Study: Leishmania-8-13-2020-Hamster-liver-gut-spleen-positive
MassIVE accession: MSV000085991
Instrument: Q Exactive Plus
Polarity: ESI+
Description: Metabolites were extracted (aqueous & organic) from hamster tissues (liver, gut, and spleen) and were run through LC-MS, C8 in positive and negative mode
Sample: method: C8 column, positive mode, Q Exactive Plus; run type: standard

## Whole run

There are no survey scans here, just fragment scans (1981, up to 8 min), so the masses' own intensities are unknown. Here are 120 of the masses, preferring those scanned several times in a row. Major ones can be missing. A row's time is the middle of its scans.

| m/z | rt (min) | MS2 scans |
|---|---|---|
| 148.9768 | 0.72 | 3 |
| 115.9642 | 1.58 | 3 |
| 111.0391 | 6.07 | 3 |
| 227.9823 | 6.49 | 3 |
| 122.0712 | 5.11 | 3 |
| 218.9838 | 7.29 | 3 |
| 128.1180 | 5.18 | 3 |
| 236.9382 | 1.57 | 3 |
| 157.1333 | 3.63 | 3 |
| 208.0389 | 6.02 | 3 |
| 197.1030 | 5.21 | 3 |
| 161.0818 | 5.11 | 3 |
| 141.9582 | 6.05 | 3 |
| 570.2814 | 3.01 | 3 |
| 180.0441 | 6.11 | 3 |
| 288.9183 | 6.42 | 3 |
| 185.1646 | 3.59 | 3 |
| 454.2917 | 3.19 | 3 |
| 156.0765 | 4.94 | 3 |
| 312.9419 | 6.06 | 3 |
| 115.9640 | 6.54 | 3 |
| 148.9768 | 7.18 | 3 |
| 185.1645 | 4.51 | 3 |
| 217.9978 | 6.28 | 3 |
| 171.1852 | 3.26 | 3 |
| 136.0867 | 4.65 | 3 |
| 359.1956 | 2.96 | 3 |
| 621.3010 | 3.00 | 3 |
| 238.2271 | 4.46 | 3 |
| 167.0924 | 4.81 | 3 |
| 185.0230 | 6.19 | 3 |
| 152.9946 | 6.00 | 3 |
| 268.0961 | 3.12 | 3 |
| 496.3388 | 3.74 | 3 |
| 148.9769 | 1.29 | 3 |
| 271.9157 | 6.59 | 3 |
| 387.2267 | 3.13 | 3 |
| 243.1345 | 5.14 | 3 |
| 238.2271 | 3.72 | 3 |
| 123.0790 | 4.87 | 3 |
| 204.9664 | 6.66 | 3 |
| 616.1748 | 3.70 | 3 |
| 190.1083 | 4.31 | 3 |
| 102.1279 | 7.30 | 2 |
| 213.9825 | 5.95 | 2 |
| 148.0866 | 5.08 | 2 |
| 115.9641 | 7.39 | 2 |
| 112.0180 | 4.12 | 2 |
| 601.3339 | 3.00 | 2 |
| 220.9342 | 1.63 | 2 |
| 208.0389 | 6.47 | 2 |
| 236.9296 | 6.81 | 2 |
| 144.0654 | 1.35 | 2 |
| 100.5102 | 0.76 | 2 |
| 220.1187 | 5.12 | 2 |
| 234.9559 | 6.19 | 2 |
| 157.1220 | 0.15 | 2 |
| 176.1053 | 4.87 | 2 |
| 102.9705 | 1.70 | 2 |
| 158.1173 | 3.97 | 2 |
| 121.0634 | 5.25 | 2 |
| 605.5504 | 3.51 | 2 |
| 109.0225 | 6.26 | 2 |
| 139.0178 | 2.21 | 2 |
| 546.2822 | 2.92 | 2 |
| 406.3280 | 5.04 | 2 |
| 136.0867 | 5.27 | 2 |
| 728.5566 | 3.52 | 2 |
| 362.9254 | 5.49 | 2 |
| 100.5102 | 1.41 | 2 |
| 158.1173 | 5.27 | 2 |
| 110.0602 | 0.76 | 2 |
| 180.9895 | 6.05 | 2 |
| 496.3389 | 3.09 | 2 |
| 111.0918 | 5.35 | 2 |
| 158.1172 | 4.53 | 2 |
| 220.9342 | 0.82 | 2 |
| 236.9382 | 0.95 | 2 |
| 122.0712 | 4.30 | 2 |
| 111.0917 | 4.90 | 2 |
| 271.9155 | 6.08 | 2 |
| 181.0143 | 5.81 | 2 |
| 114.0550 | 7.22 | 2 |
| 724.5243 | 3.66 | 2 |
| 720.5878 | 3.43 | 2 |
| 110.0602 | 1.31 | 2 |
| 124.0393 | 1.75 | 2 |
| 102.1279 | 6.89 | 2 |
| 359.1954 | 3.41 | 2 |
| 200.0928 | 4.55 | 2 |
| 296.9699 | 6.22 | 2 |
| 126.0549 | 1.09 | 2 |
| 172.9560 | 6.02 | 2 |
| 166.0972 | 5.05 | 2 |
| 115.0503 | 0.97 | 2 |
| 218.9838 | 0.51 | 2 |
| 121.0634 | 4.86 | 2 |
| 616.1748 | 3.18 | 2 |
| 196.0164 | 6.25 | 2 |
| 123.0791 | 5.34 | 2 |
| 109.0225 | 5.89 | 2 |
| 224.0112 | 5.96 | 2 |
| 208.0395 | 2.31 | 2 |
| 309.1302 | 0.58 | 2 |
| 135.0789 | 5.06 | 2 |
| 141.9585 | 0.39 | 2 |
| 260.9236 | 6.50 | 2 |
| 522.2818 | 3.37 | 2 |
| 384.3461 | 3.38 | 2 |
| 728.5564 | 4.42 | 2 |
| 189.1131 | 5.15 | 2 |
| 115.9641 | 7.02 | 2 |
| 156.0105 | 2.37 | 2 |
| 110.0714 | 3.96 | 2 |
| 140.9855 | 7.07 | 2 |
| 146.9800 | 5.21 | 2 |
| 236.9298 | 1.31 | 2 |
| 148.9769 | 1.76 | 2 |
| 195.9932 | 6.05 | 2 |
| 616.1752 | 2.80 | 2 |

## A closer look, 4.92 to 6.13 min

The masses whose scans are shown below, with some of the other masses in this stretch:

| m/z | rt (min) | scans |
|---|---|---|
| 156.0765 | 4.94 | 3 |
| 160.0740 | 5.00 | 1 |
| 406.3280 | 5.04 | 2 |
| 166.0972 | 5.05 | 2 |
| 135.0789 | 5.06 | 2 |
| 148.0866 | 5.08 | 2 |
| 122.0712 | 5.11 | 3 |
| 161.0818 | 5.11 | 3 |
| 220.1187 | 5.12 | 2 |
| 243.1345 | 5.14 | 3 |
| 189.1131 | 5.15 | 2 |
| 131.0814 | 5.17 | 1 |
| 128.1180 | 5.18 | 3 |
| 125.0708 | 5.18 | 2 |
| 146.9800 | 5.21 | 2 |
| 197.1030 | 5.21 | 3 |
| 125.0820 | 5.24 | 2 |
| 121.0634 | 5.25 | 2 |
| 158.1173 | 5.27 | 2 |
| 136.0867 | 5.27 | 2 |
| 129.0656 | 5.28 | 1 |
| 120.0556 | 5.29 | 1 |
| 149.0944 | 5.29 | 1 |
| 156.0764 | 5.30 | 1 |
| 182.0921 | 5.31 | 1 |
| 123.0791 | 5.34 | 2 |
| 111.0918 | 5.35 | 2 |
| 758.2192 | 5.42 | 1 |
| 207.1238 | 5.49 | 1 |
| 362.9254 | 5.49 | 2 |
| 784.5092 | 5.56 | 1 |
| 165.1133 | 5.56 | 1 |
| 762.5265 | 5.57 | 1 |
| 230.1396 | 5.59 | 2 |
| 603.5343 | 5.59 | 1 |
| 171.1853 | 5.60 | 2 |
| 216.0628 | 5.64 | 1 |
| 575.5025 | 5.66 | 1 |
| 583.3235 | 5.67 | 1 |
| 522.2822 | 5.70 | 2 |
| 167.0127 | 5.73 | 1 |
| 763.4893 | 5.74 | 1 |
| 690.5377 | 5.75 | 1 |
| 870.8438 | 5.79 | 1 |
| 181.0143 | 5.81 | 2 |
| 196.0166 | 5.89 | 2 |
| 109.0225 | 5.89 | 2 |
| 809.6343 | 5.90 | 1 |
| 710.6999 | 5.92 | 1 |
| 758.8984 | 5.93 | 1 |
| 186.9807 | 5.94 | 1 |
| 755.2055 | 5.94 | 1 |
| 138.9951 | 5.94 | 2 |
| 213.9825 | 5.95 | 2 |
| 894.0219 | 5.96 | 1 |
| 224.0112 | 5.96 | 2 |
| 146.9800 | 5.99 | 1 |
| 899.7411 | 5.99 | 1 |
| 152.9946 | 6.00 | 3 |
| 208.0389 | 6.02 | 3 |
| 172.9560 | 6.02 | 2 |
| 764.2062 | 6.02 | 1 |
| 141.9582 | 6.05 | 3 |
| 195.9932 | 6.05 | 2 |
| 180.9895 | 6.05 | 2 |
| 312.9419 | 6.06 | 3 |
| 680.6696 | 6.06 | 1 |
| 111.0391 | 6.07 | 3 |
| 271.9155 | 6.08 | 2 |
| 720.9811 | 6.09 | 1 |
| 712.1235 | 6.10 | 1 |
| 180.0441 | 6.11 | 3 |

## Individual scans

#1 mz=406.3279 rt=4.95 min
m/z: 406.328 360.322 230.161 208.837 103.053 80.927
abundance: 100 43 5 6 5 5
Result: Ion formula C23H45NNaO3+; adduct and structure open. This ion alone may not settle the call.

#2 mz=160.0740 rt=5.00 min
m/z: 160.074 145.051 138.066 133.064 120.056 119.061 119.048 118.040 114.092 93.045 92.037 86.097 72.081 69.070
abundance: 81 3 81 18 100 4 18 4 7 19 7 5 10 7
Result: Precursor loses HCN to 133.064. By mass alone: 120.056 C6H6N3+, 93.045 C5H5N2+, 72.081 C4H10N+, 69.070 C5H9+. No formula scored well. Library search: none.

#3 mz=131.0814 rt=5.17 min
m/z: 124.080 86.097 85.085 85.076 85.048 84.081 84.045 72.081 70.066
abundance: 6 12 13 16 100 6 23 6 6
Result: Best ion formula, uncertain: C5H11N2O2+. Much of the strong signal is not assigned to this ion.

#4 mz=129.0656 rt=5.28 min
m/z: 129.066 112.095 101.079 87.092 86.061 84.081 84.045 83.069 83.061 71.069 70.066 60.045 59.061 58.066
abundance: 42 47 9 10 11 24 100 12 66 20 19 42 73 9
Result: Ion formula C5H9N2O2+; adduct and structure open. Estimated probability 1.00.
Chance of each structure for C5H10N2O3 [M+H-H2O]+: Glutamine, NC(=O)CCC(N)C(=O)O, p=31% | 2-acetamido-3-aminopropanoic acid, CC(=O)NC(CN)C(=O)O, p=14% | CC(=O)NCC(N)C(=O)O, p=6% | not listed, p=49%
Peak formulas, by exact mass: m/z 129.066 precursor | m/z 86.061 C4H8NO+ (loss of HNCO) | m/z 84.045 C4H6NO+ (loss of CH3NO) | m/z 83.061 C4H7N2+ (loss of CH2O2) | m/z 70.066 C4H8N+ (loss of CHNO2) | m/z 60.045 C2H6NO+ (loss of C3H3NO) | m/z 59.061 C2H7N2+ (loss of C3H2O2) | m/z 58.066 C3H8N+ (loss of C2HNO2)

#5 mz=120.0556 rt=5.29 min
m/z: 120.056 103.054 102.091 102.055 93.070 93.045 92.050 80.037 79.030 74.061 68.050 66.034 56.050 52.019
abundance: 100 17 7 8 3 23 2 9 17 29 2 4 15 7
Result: Ion formula C6H6N3+; adduct and structure open. This scan alone may not settle the call.

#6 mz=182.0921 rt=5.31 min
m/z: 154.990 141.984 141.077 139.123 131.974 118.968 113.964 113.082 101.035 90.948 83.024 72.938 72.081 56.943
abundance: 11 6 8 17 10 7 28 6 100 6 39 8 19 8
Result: By mass alone: 141.077 C5H9N4O+, 113.082 C4H9N4+, 101.035 C3H5N2O2+, 83.024 C3H3N2O+, 72.081 C4H10N+. Candidate ion formulas, none certain: C8H12N3O2+, score 0.17. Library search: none.

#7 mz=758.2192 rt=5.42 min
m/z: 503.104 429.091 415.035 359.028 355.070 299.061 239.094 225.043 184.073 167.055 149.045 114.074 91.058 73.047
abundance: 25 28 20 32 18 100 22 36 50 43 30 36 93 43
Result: By mass alone: 149.045 C5H9O5+. No formula scored well. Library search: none.

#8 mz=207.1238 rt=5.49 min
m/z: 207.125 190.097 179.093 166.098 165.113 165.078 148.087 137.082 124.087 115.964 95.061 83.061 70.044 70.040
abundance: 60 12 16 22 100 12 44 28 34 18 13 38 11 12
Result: Best ion formula, uncertain: C10H15N4O+. Estimated probability 0.89.
Peak formulas, by exact mass: m/z 207.125 precursor | m/z 190.097 C10H12N3O+ (loss of NH3) | m/z 179.093 C8H11N4O+ (loss of C2H4) | m/z 166.098 C8H12N3O+ (loss of C2H3N) | m/z 165.113 C8H13N4+ (loss of C2H2O) | m/z 165.078 C7H9N4O+ (loss of C3H6) | m/z 148.087 C8H10N3+ (loss of C2H5NO) | m/z 137.082 C6H9N4+ (loss of C4H6O) | m/z 124.087 C6H10N3+ (loss of C4H5NO) | m/z 95.061 C5H7N2+ | m/z 83.061 C4H7N2+

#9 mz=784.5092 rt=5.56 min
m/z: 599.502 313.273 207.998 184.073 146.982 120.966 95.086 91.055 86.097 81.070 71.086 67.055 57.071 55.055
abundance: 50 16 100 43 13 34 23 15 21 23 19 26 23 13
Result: Best ion formula, uncertain: C40H76NNaO10P+. Estimated probability 0.65.
Peak formulas, by exact mass: m/z 599.502 C37H68NaO4+ | m/z 207.998 C3H8NNaO6P+ | m/z 146.982 C2H5NaO4P+ | m/z 95.086 C7H11+ | m/z 91.055 C7H7+ | m/z 86.097 C5H12N+ | m/z 81.070 C6H9+ | m/z 71.086 C5H11+ | m/z 67.055 C5H7+ | m/z 57.071 C4H9+ | m/z 55.055 C4H7+

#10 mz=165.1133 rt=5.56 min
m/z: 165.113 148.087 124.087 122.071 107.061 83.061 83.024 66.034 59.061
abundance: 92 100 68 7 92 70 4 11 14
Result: Ion formula C8H13N4+; adduct and structure open. Estimated probability 1.00.
Peak formulas, by exact mass: m/z 165.113 precursor | m/z 148.087 C8H10N3+ (loss of NH3) | m/z 124.087 C6H10N3+ (loss of C2H3N) | m/z 122.071 C6H8N3+ (loss of C2H5N) | m/z 107.061 C6H7N2+ (loss of C2H6N2) | m/z 83.061 C4H7N2+ (loss of C4H6N2) | m/z 66.034 C4H4N+ (loss of C4H9N3) | m/z 59.061 C2H7N2+

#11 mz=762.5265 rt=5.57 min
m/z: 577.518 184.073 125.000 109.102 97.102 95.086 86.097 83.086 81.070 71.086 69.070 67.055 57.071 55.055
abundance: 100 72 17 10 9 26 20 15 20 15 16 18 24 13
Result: Fragments are those of a phosphatidylserine. Mass fits PS 34:1, C40H76NO10P, as [M+H]+. Sum composition; the individual chains are not resolved.
Peak formulas, by exact mass: m/z 109.102 C8H13+ | m/z 97.102 C7H13+ | m/z 95.086 C7H11+ | m/z 83.086 C6H11+ | m/z 81.070 C6H9+ | m/z 71.086 C5H11+ | m/z 69.070 C5H9+ | m/z 67.055 C5H7+ | m/z 57.071 C4H9+ | m/z 55.055 C4H7+

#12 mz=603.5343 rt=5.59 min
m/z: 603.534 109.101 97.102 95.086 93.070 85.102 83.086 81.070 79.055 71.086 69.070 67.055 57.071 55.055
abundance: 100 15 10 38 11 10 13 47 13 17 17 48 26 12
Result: Likely formula C39H72O5 ([M+H-H2O]+, ion C39H71O4+). Estimated probability 0.90.
Peak formulas, by exact mass: m/z 603.534 precursor | m/z 109.101 C8H13+ | m/z 97.102 C7H13+ | m/z 95.086 C7H11+ | m/z 93.070 C7H9+ | m/z 85.102 C6H13+ | m/z 83.086 C6H11+ | m/z 81.070 C6H9+ | m/z 79.055 C6H7+ | m/z 71.086 C5H11+ | m/z 69.070 C5H9+ | m/z 67.055 C5H7+ | m/z 57.071 C4H9+ | m/z 55.055 C4H7+

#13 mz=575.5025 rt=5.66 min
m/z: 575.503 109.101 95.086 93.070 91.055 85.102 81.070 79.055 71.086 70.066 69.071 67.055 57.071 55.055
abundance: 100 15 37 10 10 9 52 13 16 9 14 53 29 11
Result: By mass alone: 109.101 C8H13+, 95.086 C7H11+, 93.070 C7H9+, 91.055 C7H7+, 85.102 C6H13+, 81.070 C6H9+, 79.055 C6H7+, 71.086 C5H11+, 70.066 C4H8N+, 69.071 C5H9+, 67.055 C5H7+, 57.071 C4H9+. Often a marker: 91.055 (benzyl or tropylium), 70.066 (proline immonium); isomers are possible. No formula scored well. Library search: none.

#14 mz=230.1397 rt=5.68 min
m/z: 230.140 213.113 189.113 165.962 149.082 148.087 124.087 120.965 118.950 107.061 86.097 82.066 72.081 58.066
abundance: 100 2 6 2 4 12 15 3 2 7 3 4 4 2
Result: Ion formula C12H16N5+; adduct and structure open. Estimated probability 0.97.
Peak formulas, by exact mass: m/z 230.140 precursor | m/z 213.113 C12H13N4+ (loss of NH3) | m/z 149.082 C7H9N4+ (loss of C5H7N) | m/z 148.087 C8H10N3+ (loss of C4H6N2) | m/z 124.087 C6H10N3+ | m/z 107.061 C6H7N2+ | m/z 86.097 C5H12N+ | m/z 82.066 C5H8N+ | m/z 72.081 C4H10N+ | m/z 58.066 C3H8N+

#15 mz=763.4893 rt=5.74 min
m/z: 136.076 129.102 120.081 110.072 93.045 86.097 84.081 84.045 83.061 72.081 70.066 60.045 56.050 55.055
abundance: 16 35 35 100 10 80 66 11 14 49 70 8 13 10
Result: By mass alone: 136.076 C8H10NO+, 129.102 C6H13N2O+, 120.081 C8H10N+, 110.072 C5H8N3+, 93.045 C5H5N2+, 86.097 C5H12N+, 84.081 C5H10N+, 84.045 C4H6NO+, 83.061 C4H7N2+, 72.081 C4H10N+, 70.066 C4H8N+, 60.045 C2H6NO+, 56.050 C3H6N+, 55.055 C4H7+. Often a marker: 136.076 (tyrosine immonium), 120.081 (phenylalanine immonium), 110.072 (histidine immonium); isomers are possible. No formula scored well. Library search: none.

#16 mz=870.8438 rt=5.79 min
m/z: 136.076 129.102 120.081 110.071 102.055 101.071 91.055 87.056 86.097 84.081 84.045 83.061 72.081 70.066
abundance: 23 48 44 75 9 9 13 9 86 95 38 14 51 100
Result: By mass alone: 136.076 C8H10NO+, 129.102 C6H13N2O+, 120.081 C8H10N+, 110.071 C5H8N3+, 102.055 C4H8NO2+, 101.071 C4H9N2O+, 91.055 C7H7+, 87.056 C3H7N2O+, 86.097 C5H12N+, 84.081 C5H10N+, 84.045 C4H6NO+, 83.061 C4H7N2+, 72.081 C4H10N+, 70.066 C4H8N+. Often a marker: 136.076 (tyrosine immonium), 120.081 (phenylalanine immonium), 110.071 (histidine immonium); isomers are possible. No formula scored well. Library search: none.

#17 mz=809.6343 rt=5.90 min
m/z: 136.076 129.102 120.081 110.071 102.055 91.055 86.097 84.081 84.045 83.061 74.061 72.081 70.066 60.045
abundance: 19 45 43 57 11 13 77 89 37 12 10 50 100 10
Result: By mass alone: 136.076 C8H10NO+, 129.102 C6H13N2O+, 120.081 C8H10N+, 110.071 C5H8N3+, 102.055 C4H8NO2+, 91.055 C7H7+, 86.097 C5H12N+, 84.081 C5H10N+, 84.045 C4H6NO+, 83.061 C4H7N2+, 74.061 C3H8NO+, 72.081 C4H10N+, 70.066 C4H8N+, 60.045 C2H6NO+. Often a marker: 136.076 (tyrosine immonium), 120.081 (phenylalanine immonium), 110.071 (histidine immonium); isomers are possible. No formula scored well. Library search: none.

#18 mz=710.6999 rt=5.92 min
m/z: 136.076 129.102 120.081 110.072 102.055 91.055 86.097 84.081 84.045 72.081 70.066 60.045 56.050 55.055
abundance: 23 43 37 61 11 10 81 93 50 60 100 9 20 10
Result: Candidate ion formulas, none certain: C45H92NO4+, score 0.67. If C45H92NO4+: peaks explained: 91.055 C7H7+, 55.055 C4H7+. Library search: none.

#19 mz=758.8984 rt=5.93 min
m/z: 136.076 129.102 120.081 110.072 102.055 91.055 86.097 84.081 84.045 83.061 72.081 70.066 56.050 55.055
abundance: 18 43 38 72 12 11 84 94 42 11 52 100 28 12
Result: By mass alone: 136.076 C8H10NO+, 129.102 C6H13N2O+, 120.081 C8H10N+, 110.072 C5H8N3+, 102.055 C4H8NO2+, 91.055 C7H7+, 86.097 C5H12N+, 84.081 C5H10N+, 84.045 C4H6NO+, 83.061 C4H7N2+, 72.081 C4H10N+, 70.066 C4H8N+, 56.050 C3H6N+, 55.055 C4H7+. Often a marker: 136.076 (tyrosine immonium), 120.081 (phenylalanine immonium), 110.072 (histidine immonium); isomers are possible. No formula scored well. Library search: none.

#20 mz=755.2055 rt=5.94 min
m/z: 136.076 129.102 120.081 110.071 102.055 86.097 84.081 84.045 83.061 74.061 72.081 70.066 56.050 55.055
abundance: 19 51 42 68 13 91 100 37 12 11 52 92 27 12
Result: By mass alone: 136.076 C8H10NO+, 129.102 C6H13N2O+, 120.081 C8H10N+, 110.071 C5H8N3+, 102.055 C4H8NO2+, 86.097 C5H12N+, 84.081 C5H10N+, 84.045 C4H6NO+, 83.061 C4H7N2+, 74.061 C3H8NO+, 72.081 C4H10N+, 70.066 C4H8N+, 56.050 C3H6N+, 55.055 C4H7+. Often a marker: 136.076 (tyrosine immonium), 120.081 (phenylalanine immonium), 110.071 (histidine immonium); isomers are possible. No formula scored well. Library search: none.

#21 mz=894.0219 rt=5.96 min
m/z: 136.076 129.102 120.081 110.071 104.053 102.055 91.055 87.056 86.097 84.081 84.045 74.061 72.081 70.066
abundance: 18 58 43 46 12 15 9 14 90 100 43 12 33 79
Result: By mass alone: 136.076 C8H10NO+, 129.102 C6H13N2O+, 120.081 C8H10N+, 110.071 C5H8N3+, 102.055 C4H8NO2+, 91.055 C7H7+, 87.056 C3H7N2O+, 86.097 C5H12N+, 84.081 C5H10N+, 84.045 C4H6NO+, 74.061 C3H8NO+, 72.081 C4H10N+, 70.066 C4H8N+. Often a marker: 136.076 (tyrosine immonium), 120.081 (phenylalanine immonium), 110.071 (histidine immonium); isomers are possible. No formula scored well. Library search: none.

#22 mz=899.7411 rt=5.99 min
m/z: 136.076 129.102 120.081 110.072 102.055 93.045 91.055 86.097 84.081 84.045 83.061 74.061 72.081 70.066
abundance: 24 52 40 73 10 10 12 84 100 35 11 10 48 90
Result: By mass alone: 136.076 C8H10NO+, 129.102 C6H13N2O+, 120.081 C8H10N+, 110.072 C5H8N3+, 102.055 C4H8NO2+, 93.045 C5H5N2+, 91.055 C7H7+, 86.097 C5H12N+, 84.081 C5H10N+, 84.045 C4H6NO+, 83.061 C4H7N2+, 74.061 C3H8NO+, 72.081 C4H10N+, 70.066 C4H8N+. Often a marker: 136.076 (tyrosine immonium), 120.081 (phenylalanine immonium), 110.072 (histidine immonium); isomers are possible. No formula scored well. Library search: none.

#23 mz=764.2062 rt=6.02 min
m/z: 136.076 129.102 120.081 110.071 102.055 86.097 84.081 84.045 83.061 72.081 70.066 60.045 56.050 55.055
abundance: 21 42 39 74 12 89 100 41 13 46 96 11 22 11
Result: By mass alone: 136.076 C8H10NO+, 129.102 C6H13N2O+, 120.081 C8H10N+, 110.071 C5H8N3+, 102.055 C4H8NO2+, 86.097 C5H12N+, 84.081 C5H10N+, 84.045 C4H6NO+, 83.061 C4H7N2+, 72.081 C4H10N+, 70.066 C4H8N+, 60.045 C2H6NO+, 56.050 C3H6N+, 55.055 C4H7+. Often a marker: 136.076 (tyrosine immonium), 120.081 (phenylalanine immonium), 110.071 (histidine immonium); isomers are possible. No formula scored well. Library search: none.

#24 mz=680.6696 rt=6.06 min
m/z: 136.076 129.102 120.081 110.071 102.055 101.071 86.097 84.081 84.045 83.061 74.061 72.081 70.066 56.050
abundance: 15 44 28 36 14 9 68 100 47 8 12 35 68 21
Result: By mass alone: 136.076 C8H10NO+, 120.081 C8H10N+, 86.097 C5H12N+, 84.081 C5H10N+, 84.045 C4H6NO+, 74.061 C3H8NO+, 72.081 C4H10N+, 70.066 C4H8N+, 56.050 C3H6N+. Often a marker: 136.076 (tyrosine immonium), 120.081 (phenylalanine immonium), 86.097 (leucine or isoleucine immonium); isomers are possible. Candidate ion formulas, none certain: C47H86NO+, score 0.78. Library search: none.

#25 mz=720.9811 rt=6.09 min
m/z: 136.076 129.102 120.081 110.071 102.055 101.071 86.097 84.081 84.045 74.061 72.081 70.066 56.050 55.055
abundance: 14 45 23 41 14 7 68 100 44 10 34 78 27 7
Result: By mass alone: 136.076 C8H10NO+, 129.102 C6H13N2O+, 120.081 C8H10N+, 110.071 C5H8N3+, 102.055 C4H8NO2+, 101.071 C4H9N2O+, 86.097 C5H12N+, 84.081 C5H10N+, 84.045 C4H6NO+, 74.061 C3H8NO+, 72.081 C4H10N+, 70.066 C4H8N+, 56.050 C3H6N+, 55.055 C4H7+. Often a marker: 120.081 (phenylalanine immonium), 110.071 (histidine immonium), 86.097 (leucine or isoleucine immonium); isomers are possible. No formula scored well. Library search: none.

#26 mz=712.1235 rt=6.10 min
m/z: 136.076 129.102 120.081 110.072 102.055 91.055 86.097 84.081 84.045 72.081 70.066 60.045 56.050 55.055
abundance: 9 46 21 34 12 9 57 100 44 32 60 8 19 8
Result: By mass alone: 136.076 C8H10NO+, 129.102 C6H13N2O+, 120.081 C8H10N+, 110.072 C5H8N3+, 102.055 C4H8NO2+, 91.055 C7H7+, 86.097 C5H12N+, 84.081 C5H10N+, 84.045 C4H6NO+, 72.081 C4H10N+, 70.066 C4H8N+, 60.045 C2H6NO+, 56.050 C3H6N+, 55.055 C4H7+. Often a marker: 120.081 (phenylalanine immonium), 110.072 (histidine immonium), 86.097 (leucine or isoleucine immonium); isomers are possible. No formula scored well. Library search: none.

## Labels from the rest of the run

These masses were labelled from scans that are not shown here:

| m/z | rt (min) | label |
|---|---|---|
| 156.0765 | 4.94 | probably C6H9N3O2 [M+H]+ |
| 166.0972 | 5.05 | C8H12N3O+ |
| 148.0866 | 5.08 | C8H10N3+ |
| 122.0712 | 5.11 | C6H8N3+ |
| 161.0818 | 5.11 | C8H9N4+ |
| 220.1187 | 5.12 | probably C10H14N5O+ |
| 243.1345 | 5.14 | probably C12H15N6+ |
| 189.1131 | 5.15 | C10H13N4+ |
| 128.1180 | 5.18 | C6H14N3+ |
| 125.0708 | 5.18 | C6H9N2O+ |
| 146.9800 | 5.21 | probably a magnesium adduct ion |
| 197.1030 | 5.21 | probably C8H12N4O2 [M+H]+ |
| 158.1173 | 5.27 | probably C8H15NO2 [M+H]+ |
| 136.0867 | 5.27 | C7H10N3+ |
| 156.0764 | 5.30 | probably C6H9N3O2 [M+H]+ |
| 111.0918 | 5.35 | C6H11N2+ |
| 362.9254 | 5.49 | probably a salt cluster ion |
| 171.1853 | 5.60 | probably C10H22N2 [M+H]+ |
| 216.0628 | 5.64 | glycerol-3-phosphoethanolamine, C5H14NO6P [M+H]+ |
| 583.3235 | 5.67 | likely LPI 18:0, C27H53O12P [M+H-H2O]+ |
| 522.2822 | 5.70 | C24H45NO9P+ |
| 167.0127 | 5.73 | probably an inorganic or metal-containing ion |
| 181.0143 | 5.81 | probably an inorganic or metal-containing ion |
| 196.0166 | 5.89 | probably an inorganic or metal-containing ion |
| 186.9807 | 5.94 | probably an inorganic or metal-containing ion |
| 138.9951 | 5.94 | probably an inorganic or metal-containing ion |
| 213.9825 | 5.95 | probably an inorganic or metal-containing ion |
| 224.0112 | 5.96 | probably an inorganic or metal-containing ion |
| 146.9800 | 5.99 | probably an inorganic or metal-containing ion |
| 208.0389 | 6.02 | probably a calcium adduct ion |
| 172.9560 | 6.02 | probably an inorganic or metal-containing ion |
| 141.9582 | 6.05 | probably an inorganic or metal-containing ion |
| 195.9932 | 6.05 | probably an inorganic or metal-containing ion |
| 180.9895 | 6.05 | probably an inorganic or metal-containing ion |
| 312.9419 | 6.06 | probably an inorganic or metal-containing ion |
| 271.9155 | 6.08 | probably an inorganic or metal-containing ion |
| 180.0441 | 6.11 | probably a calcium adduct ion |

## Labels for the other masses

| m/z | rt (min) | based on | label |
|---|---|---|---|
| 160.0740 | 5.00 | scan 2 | unknown |
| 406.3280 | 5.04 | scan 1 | probably C23H45NNaO3+ |
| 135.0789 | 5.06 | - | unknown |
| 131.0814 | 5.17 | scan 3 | tentatively C5H11N2O2+ (the spectrum may be mixed) |
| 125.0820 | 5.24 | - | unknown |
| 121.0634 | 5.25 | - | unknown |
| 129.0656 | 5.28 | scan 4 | C5H9N2O2+ |
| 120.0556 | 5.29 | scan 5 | probably C6H6N3+ |
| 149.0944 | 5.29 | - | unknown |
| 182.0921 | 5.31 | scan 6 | unknown |
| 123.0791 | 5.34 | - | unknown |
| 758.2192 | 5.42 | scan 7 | unknown |
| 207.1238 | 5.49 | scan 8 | tentatively C10H15N4O+ |
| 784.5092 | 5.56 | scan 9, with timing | probably [M+Na]+ of the molecule that gives 762.5265 (PS 34:1) |
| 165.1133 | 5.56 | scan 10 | C8H13N4+ |
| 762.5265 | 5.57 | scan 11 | PS 34:1, C40H76NO10P [M+H]+ |
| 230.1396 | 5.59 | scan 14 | C12H16N5+ |
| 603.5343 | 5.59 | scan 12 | probably C39H72O5 [M+H-H2O]+ |
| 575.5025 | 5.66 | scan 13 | unknown |
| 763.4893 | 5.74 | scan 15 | unknown |
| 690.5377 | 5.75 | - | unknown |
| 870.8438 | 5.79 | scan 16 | unknown |
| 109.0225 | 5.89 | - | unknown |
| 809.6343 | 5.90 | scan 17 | unknown |
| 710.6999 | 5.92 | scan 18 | unknown |
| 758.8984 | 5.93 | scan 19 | unknown |
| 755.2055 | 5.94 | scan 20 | unknown |
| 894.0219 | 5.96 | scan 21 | unknown |
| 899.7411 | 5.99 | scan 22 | unknown |
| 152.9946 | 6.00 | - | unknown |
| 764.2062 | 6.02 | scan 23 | unknown |
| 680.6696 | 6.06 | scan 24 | unknown |
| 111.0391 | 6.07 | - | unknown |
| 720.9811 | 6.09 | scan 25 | unknown |
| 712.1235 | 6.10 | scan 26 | unknown |

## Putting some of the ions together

- At 5.57 min, 2 masses probably come from one molecule, PS 34:1 (C40H76NO10P): 762.5265 [M+H]+ and 784.5092 [M+Na]+.